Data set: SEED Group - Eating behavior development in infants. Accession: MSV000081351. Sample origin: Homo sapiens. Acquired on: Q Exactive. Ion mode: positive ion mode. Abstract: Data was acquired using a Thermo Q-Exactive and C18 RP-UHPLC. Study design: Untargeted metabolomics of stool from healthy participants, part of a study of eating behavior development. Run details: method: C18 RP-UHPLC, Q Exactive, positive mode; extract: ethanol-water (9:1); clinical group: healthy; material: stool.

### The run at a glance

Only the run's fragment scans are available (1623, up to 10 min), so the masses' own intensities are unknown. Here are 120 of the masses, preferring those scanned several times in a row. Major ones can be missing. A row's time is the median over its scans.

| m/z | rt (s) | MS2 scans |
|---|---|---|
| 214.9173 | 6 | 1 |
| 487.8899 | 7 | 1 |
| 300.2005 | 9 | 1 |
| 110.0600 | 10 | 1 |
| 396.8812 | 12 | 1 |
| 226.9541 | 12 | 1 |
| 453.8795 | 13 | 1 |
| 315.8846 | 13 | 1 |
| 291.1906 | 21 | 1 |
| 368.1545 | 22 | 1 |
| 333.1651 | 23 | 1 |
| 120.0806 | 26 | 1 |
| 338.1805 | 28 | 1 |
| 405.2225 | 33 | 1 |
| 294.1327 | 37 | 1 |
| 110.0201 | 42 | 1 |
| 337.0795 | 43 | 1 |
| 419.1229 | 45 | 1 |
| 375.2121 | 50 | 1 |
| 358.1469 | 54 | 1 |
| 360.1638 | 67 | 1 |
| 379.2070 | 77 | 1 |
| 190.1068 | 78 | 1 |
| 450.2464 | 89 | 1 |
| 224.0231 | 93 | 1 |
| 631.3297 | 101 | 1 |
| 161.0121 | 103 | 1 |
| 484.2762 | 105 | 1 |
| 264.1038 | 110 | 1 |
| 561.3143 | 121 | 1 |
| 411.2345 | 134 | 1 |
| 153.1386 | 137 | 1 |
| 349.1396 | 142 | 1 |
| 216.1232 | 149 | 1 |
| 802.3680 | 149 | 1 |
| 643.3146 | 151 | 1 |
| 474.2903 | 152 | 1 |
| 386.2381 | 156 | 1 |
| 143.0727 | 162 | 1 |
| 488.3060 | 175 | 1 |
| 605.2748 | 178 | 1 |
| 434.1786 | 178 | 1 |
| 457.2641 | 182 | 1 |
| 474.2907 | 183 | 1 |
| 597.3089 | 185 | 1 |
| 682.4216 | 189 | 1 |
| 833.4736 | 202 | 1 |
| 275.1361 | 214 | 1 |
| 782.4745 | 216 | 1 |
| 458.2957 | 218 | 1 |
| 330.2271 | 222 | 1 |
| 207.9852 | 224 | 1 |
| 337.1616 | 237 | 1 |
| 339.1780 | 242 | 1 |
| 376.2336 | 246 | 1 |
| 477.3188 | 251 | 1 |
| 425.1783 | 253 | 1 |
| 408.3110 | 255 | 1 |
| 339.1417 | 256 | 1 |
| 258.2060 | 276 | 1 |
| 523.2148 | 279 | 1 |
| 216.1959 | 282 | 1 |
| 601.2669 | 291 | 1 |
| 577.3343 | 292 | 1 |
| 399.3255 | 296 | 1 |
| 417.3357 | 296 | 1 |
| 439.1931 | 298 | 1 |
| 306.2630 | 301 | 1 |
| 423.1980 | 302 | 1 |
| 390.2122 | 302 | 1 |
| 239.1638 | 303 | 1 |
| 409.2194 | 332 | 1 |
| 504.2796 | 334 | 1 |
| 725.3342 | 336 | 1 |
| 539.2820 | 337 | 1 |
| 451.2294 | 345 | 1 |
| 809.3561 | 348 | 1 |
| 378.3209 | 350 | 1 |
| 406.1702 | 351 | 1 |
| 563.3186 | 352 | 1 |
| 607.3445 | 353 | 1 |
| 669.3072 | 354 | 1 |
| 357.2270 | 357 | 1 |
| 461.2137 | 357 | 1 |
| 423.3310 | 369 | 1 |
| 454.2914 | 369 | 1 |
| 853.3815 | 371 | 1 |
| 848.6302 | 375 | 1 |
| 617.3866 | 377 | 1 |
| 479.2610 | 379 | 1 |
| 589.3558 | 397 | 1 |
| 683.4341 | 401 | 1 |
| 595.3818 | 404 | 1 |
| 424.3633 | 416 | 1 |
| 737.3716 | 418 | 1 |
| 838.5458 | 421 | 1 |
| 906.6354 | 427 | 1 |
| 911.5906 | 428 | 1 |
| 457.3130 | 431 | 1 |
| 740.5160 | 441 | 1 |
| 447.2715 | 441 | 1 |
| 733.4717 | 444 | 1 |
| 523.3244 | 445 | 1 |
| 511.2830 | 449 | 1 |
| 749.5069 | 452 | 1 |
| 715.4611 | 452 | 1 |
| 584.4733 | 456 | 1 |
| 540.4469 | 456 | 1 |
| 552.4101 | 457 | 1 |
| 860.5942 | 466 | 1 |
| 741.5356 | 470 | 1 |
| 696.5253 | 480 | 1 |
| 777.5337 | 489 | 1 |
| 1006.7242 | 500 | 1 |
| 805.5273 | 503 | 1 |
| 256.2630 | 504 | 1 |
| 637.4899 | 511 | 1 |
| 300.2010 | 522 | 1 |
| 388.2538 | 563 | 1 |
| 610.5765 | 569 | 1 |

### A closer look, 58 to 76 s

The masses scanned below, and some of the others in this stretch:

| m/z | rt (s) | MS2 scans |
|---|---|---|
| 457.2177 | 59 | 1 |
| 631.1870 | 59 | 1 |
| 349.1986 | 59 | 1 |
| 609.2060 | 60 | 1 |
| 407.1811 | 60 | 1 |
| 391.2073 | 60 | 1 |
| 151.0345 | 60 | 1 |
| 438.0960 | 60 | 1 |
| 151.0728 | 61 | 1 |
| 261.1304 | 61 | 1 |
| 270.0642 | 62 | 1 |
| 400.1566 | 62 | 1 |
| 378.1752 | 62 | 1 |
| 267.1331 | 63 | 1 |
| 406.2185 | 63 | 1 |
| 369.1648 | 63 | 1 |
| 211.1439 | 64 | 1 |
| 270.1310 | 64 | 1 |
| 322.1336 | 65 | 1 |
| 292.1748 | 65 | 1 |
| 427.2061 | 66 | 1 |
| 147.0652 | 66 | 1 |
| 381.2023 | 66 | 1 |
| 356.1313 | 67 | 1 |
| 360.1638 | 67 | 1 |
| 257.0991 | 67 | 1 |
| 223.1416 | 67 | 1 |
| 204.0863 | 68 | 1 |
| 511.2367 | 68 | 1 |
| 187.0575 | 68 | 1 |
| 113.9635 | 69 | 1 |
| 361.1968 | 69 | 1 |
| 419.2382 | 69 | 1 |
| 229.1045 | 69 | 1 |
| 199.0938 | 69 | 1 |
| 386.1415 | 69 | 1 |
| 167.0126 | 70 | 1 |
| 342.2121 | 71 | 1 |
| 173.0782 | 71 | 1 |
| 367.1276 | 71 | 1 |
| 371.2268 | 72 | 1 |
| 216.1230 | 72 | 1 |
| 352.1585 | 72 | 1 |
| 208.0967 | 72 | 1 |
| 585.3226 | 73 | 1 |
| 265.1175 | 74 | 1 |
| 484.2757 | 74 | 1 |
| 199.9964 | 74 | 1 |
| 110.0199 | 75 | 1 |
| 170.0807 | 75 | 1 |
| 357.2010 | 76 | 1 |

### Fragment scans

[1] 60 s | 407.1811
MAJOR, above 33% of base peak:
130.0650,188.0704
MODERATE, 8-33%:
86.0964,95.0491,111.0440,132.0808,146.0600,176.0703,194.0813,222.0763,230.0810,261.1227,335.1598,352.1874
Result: Peaks explained: 261.1227 C14H17N2O3+, 188.0704 C11H10NO2+, 130.0650 C9H8N+. Likely formula C20H26N2O7 ([M+H]+, ion C20H27N2O7+). Estimated probability 0.75.

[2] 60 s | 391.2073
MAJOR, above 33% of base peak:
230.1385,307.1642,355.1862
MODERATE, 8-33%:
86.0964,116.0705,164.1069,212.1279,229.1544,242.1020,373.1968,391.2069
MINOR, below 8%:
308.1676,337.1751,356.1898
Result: Peaks explained: 355.1862 C17H27N2O6+, 307.1642 C16H23N2O4+, 230.1385 C11H20NO4+, 116.0705 C5H10NO2+. Likely formula C17H30N2O8 ([M+H]+, ion C17H31N2O8+). Estimated probability 0.99.
Structure candidates for C17H30N2O8 [M+H]+, most likely first: CC(C)CC(NCC(=O)C(O)C(O)C(O)CO)C(=O)N1CCCC1C(=O)O (in silico), p=0.15; other, p=0.85

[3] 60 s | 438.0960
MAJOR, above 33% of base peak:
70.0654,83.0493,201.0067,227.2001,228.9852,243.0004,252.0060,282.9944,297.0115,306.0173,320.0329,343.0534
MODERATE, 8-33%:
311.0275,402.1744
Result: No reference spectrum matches. No confident formula. Small ions: 83.0493 C5H7O+, 70.0654 C4H8N+. Possible markers: 70.0654 (proline immonium).

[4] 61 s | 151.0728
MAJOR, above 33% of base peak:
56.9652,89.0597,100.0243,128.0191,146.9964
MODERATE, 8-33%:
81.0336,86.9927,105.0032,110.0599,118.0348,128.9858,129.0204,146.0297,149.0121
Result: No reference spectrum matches. No confident formula. Small ions: 110.0599 C6H8NO+, 89.0597 C4H9O2+, 81.0336 C5H5O+. Possible markers: 89.0597 (polyethylene glycol unit).

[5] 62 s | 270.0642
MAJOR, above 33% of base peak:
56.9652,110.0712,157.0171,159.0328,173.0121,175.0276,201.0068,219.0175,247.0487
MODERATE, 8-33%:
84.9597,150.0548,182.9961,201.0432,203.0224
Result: Probably not a sample metabolite as such: calcium adduct ion, CaC10H16NO5+. Estimated probability 0.63.

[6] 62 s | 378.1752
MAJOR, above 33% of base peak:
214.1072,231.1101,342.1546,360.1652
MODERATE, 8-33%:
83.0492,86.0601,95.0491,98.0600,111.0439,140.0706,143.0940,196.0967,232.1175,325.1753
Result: Peaks explained: 360.1652 C16H26NO8+, 342.1546 C16H24NO7+. Likely formula C16H27NO9 ([M+H]+, ion C16H28NO9+). Estimated probability 0.80.

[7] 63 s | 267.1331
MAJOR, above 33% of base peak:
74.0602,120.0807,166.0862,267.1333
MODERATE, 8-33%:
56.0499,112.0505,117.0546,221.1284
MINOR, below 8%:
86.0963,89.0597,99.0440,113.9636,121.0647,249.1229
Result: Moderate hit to H-Thr-Phe-OH, CC(O)C(N)C(=O)NC(Cc1ccccc1)C(=O)O; C13H18N2O4 as [M+H]+. The formula is firmer than the structure. (Carboxylic acids and derivatives)

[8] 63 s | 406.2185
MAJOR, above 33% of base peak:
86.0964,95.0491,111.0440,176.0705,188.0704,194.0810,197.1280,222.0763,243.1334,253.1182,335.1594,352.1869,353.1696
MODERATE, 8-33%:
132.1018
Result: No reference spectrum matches. No confident formula. Precursor loses 3 H2O to 352.1869. Small ions: 132.1018 C6H14NO2+, 111.0440 C6H7O2+, 95.0491 C6H7O+, 86.0964 C5H12N+. Possible markers: 86.0964 (leucine or isoleucine immonium).

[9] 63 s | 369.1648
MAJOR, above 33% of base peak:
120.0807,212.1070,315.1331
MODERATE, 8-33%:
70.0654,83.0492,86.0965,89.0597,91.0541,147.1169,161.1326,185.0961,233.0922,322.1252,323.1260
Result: Best ion formula, uncertain: C17H25N2O7+. This ion alone may not settle the call. Estimated probability 0.52.

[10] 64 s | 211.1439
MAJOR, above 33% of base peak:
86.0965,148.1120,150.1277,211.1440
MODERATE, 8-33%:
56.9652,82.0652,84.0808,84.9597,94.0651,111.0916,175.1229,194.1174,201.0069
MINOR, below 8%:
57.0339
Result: Fragments: 150.1277 C10H16N+, 148.1120 C10H14N+, 86.0965 C5H12N+. Ion formula C11H19N2O2+; adduct and structure open. Estimated probability 1.00.

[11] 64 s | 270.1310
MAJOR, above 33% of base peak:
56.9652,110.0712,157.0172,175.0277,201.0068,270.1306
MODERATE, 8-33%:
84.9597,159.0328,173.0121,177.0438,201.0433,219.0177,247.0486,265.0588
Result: Best ion formula, uncertain: C11H21NNaO5+. This ion alone may not settle the call. Some main peaks are unassigned, so the spectrum may be mixed.

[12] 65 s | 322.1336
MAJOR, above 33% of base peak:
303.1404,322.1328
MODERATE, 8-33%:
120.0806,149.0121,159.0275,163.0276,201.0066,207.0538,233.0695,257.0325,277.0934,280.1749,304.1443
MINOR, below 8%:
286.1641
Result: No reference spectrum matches. No confident formula. Small ions: 120.0806 C8H10N+.

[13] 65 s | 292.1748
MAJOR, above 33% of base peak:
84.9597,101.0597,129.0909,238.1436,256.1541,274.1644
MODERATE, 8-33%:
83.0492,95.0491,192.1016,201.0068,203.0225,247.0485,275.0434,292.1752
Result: Assigned product ions: 274.1644 C13H24NO5+, 256.1541 C13H22NO4+, 238.1436 C13H20NO3+, 129.0909 C7H13O2+, 101.0597 C5H9O2+, 95.0491 C6H7O+. Best ion formula, uncertain: C13H26NO6+. Estimated probability 0.83.

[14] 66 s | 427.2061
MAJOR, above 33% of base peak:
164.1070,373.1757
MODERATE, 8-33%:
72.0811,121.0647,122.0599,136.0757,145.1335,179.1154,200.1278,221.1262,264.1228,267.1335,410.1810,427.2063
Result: Likely formula C20H30N2O8 ([M+H]+, ion C20H31N2O8+). A better scan would help confirm this. Estimated probability 0.75.
Structure candidates for C20H30N2O8 [M+H]+, most likely first: CC(C)C(NC(=O)C(Cc1ccccc1)NCC(=O)C(O)C(O)C(O)CO)C(=O)O (in silico), p=0.10; other, p=0.90

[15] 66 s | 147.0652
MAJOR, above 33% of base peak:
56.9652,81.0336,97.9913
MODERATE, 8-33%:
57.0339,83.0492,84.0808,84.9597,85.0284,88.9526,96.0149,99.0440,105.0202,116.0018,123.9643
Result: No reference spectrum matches. No confident formula. Precursor loses CH2O2 + H2O to 83.0492. Small ions: 99.0440 C5H7O2+, 85.0284 C4H5O2+, 83.0492 C5H7O+, 81.0336 C5H5O+, 57.0339 C3H5O+.

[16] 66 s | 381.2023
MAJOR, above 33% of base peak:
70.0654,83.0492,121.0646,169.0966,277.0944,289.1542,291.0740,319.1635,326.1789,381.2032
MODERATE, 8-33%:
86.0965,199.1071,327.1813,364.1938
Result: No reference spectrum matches. No confident formula. Small ions: 121.0646 C8H9O+, 86.0965 C5H12N+, 83.0492 C5H7O+, 70.0654 C4H8N+. Possible markers: 86.0965 (leucine or isoleucine immonium), 70.0654 (proline immonium).

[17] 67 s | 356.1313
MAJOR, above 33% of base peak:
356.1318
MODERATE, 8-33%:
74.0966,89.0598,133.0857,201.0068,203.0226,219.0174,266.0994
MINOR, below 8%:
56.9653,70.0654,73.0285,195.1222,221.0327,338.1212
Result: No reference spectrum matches. No confident formula. Precursor loses H2O to 338.1212. Small ions: 89.0598 C4H9O2+, 74.0966 C4H12N+, 73.0285 C3H5O2+, 70.0654 C4H8N+. Possible markers: 89.0598 (polyethylene glycol unit), 70.0654 (proline immonium).

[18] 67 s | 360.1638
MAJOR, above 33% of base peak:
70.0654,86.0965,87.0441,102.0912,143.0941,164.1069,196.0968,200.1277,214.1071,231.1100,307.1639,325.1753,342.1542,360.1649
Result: Elutes with scan 6, and together they fit one molecule, C16H27NO9, as [M+H]+ there and [M+H-H2O]+ here. The ion is then C16H26NO8+.

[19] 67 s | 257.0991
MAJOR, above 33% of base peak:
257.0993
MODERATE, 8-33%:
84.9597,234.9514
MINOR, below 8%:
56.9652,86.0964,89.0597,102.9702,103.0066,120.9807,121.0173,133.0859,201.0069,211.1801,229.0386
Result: Best ion formula, uncertain: C10H18NaO6+. This ion alone may not settle the call.

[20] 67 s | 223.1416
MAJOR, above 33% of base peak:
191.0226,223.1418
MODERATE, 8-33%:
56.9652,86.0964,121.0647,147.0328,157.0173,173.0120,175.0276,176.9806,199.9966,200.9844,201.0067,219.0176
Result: Ion formula C10H20N2NaO2+; adduct and structure open. This ion alone may not settle the call. Some main peaks are unassigned, so the spectrum may be mixed.

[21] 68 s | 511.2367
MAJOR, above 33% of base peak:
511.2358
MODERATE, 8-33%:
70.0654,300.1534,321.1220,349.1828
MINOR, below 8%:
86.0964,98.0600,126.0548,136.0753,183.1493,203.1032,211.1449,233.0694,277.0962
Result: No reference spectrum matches. No confident formula. Small ions: 136.0753 C8H10NO+, 126.0548 C6H8NO2+, 98.0600 C5H8NO+, 86.0964 C5H12N+, 70.0654 C4H8N+. Possible markers: 86.0964 (leucine or isoleucine immonium), 70.0654 (proline immonium).

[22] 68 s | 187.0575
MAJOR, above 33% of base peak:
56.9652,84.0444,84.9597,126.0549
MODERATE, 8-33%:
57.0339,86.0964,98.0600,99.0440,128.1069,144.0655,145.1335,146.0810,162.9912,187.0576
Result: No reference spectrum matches. No confident formula. Small ions: 84.0444 C4H6NO+, 57.0339 C3H5O+. Possible markers: 84.0444 (glutamate or glutamine fragment).

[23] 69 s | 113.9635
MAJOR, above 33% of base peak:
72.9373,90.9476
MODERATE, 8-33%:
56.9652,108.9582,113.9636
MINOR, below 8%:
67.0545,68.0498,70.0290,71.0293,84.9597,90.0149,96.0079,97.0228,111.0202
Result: Probably not a sample metabolite as such: iron adduct ion, FeC2H4NO+. Estimated probability 0.97.

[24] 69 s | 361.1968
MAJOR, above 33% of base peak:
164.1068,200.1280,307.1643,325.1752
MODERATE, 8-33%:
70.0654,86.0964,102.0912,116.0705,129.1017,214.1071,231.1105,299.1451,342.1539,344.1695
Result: Likely formula C16H28N2O7 ([M+H]+, ion C16H29N2O7+). A better scan would help confirm this. Estimated probability 0.81.

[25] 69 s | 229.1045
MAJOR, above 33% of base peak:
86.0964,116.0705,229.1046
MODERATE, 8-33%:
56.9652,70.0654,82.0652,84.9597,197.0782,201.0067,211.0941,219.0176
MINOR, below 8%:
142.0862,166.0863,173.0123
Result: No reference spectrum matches. No confident formula. Precursor loses H2O to 211.0941, CH4O to 197.0782. Small ions: 86.0964 C5H12N+, 82.0652 C5H8N+, 70.0654 C4H8N+. Possible markers: 86.0964 (leucine or isoleucine immonium), 70.0654 (proline immonium).

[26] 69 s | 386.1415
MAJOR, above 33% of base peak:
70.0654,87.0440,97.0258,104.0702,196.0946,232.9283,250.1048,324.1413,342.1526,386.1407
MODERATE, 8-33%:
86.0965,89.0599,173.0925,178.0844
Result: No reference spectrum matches. No confident formula. Precursor loses CO2 to 342.1526. Small ions: 173.0925 C7H13N2O3+, 104.0702 C4H10NO2+, 89.0599 C4H9O2+, 87.0440 C4H7O2+, 70.0654 C4H8N+. Possible markers: 89.0599 (polyethylene glycol unit), 70.0654 (proline immonium).

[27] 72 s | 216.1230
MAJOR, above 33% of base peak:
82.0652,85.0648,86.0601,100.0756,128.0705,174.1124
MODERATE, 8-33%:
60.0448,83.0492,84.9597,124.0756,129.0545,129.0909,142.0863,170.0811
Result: Assigned ions: 174.1124 C8H16NO3+, 128.0705 C6H10NO2+, 100.0756 C5H10NO+, 86.0601 C4H8NO+, 85.0648 C5H9O+, 82.0652 C5H8N+. Likely formula C10H17NO4 ([M+H]+, ion C10H18NO4+). Estimated probability 0.75. Likely class: Carboxylic acids and derivatives.

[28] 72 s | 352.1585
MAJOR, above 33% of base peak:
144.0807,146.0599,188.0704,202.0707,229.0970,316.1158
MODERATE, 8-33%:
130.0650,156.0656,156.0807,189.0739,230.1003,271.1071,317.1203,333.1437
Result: Probably not a sample metabolite as such: calcium adduct ion, CaC17H29N2OCl+. Estimated probability 0.51.

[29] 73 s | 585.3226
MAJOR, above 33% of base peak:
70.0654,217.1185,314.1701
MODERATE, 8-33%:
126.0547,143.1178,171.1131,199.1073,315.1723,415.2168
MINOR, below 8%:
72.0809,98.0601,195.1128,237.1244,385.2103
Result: Likely formula C26H44N6O9 ([M+H]+, ion C26H45N6O9+). Estimated probability 0.99. Likely class: Polypeptides.

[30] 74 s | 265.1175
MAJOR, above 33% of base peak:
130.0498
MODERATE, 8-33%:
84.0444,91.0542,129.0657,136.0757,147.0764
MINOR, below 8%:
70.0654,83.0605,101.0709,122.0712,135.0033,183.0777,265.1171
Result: Level 2: Phenylacetylglutamine | C13H16N2O4 | [M+H]+ | N=C(O)CCC(N=C(O)Cc1ccccc1)C(=O)O. (Organic acids and derivatives > Carboxylic acids and derivatives)

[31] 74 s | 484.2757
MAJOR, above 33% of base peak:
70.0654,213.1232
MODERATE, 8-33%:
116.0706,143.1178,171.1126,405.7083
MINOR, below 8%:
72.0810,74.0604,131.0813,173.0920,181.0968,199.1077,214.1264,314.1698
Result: Likely formula C22H37N5O7 ([M+H]+, ion C22H38N5O7+). Estimated probability 0.99. Likely class: Polypeptides.
Structure candidates for C22H37N5O7 [M+H]+, most likely first: CC(N)C(=O)NC(C(=O)NC(C(=O)N1CCCC1C(=O)N1CCCC1C(=O)O)C(C)O)C(C)C (in silico), p=0.16; other, p=0.84

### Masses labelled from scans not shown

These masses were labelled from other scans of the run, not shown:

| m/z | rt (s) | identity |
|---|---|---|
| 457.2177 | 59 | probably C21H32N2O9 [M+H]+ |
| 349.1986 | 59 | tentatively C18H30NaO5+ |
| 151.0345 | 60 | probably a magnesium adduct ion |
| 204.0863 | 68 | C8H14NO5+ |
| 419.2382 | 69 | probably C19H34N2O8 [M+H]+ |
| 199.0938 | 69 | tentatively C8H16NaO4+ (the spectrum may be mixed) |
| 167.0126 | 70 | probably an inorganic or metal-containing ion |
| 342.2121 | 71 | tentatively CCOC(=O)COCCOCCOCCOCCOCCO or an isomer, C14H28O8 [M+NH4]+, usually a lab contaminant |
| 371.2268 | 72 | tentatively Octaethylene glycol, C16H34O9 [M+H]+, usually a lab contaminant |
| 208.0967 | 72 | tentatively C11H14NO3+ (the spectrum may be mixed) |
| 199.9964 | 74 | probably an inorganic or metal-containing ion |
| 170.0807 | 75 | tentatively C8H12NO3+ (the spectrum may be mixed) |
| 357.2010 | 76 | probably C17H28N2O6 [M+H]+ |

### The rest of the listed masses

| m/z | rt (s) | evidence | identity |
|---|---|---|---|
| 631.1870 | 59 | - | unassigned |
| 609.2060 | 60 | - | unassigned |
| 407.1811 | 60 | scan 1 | probably C20H26N2O7 [M+H]+ |
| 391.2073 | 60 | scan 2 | probably C17H30N2O8 [M+H]+ |
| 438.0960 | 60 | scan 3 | unassigned |
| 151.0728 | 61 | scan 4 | unassigned |
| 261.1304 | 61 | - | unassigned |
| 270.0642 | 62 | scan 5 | probably a calcium adduct ion |
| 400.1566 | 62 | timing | probably [M+Na]+ of the molecule that gives 378.1752 (C16H27NO9) |
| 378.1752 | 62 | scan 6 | probably C16H27NO9 [M+H]+ |
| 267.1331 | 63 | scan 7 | tentatively H-Thr-Phe-OH or an isomer, C13H18N2O4 [M+H]+ |
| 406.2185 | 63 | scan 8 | unassigned |
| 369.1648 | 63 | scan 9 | tentatively C17H25N2O7+ |
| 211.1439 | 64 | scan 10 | C11H19N2O2+ |
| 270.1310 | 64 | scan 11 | tentatively C11H21NNaO5+ (the spectrum may be mixed) |
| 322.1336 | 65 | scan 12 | unassigned |
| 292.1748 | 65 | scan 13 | tentatively C13H26NO6+ |
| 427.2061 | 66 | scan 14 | probably C20H30N2O8 [M+H]+ |
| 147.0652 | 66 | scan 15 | unassigned |
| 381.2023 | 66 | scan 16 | unassigned |
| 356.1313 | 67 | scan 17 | unassigned |
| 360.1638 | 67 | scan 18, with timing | probably [M+H-H2O]+ of the molecule that gives 378.1752 (C16H27NO9) |
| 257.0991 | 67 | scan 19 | tentatively C10H18NaO6+ |
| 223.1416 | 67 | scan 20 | probably C10H20N2NaO2+ (the spectrum may be mixed) |
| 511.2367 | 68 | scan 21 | unassigned |
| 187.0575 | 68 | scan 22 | unassigned |
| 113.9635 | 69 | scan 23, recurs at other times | probably an iron adduct ion (perhaps background, or a peak's tail) |
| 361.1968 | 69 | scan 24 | probably C16H28N2O7 [M+H]+ |
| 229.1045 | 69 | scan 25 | unassigned |
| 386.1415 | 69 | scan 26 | unassigned |
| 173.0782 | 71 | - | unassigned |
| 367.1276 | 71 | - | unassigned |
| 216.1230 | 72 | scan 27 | probably C10H17NO4 [M+H]+ |
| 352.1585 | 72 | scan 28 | probably a calcium adduct ion |
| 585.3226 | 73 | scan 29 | probably C26H44N6O9 [M+H]+ |
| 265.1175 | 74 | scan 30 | putatively Phenylacetylglutamine, C13H16N2O4 [M+H]+ |
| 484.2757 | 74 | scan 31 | probably C22H37N5O7 [M+H]+ |
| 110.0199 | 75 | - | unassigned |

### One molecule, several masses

- At 62 s, 3 masses probably come from one molecule, C16H27NO9: 378.1752 [M+H]+, 400.1566 [M+Na]+ and 360.1638 [M+H-H2O]+.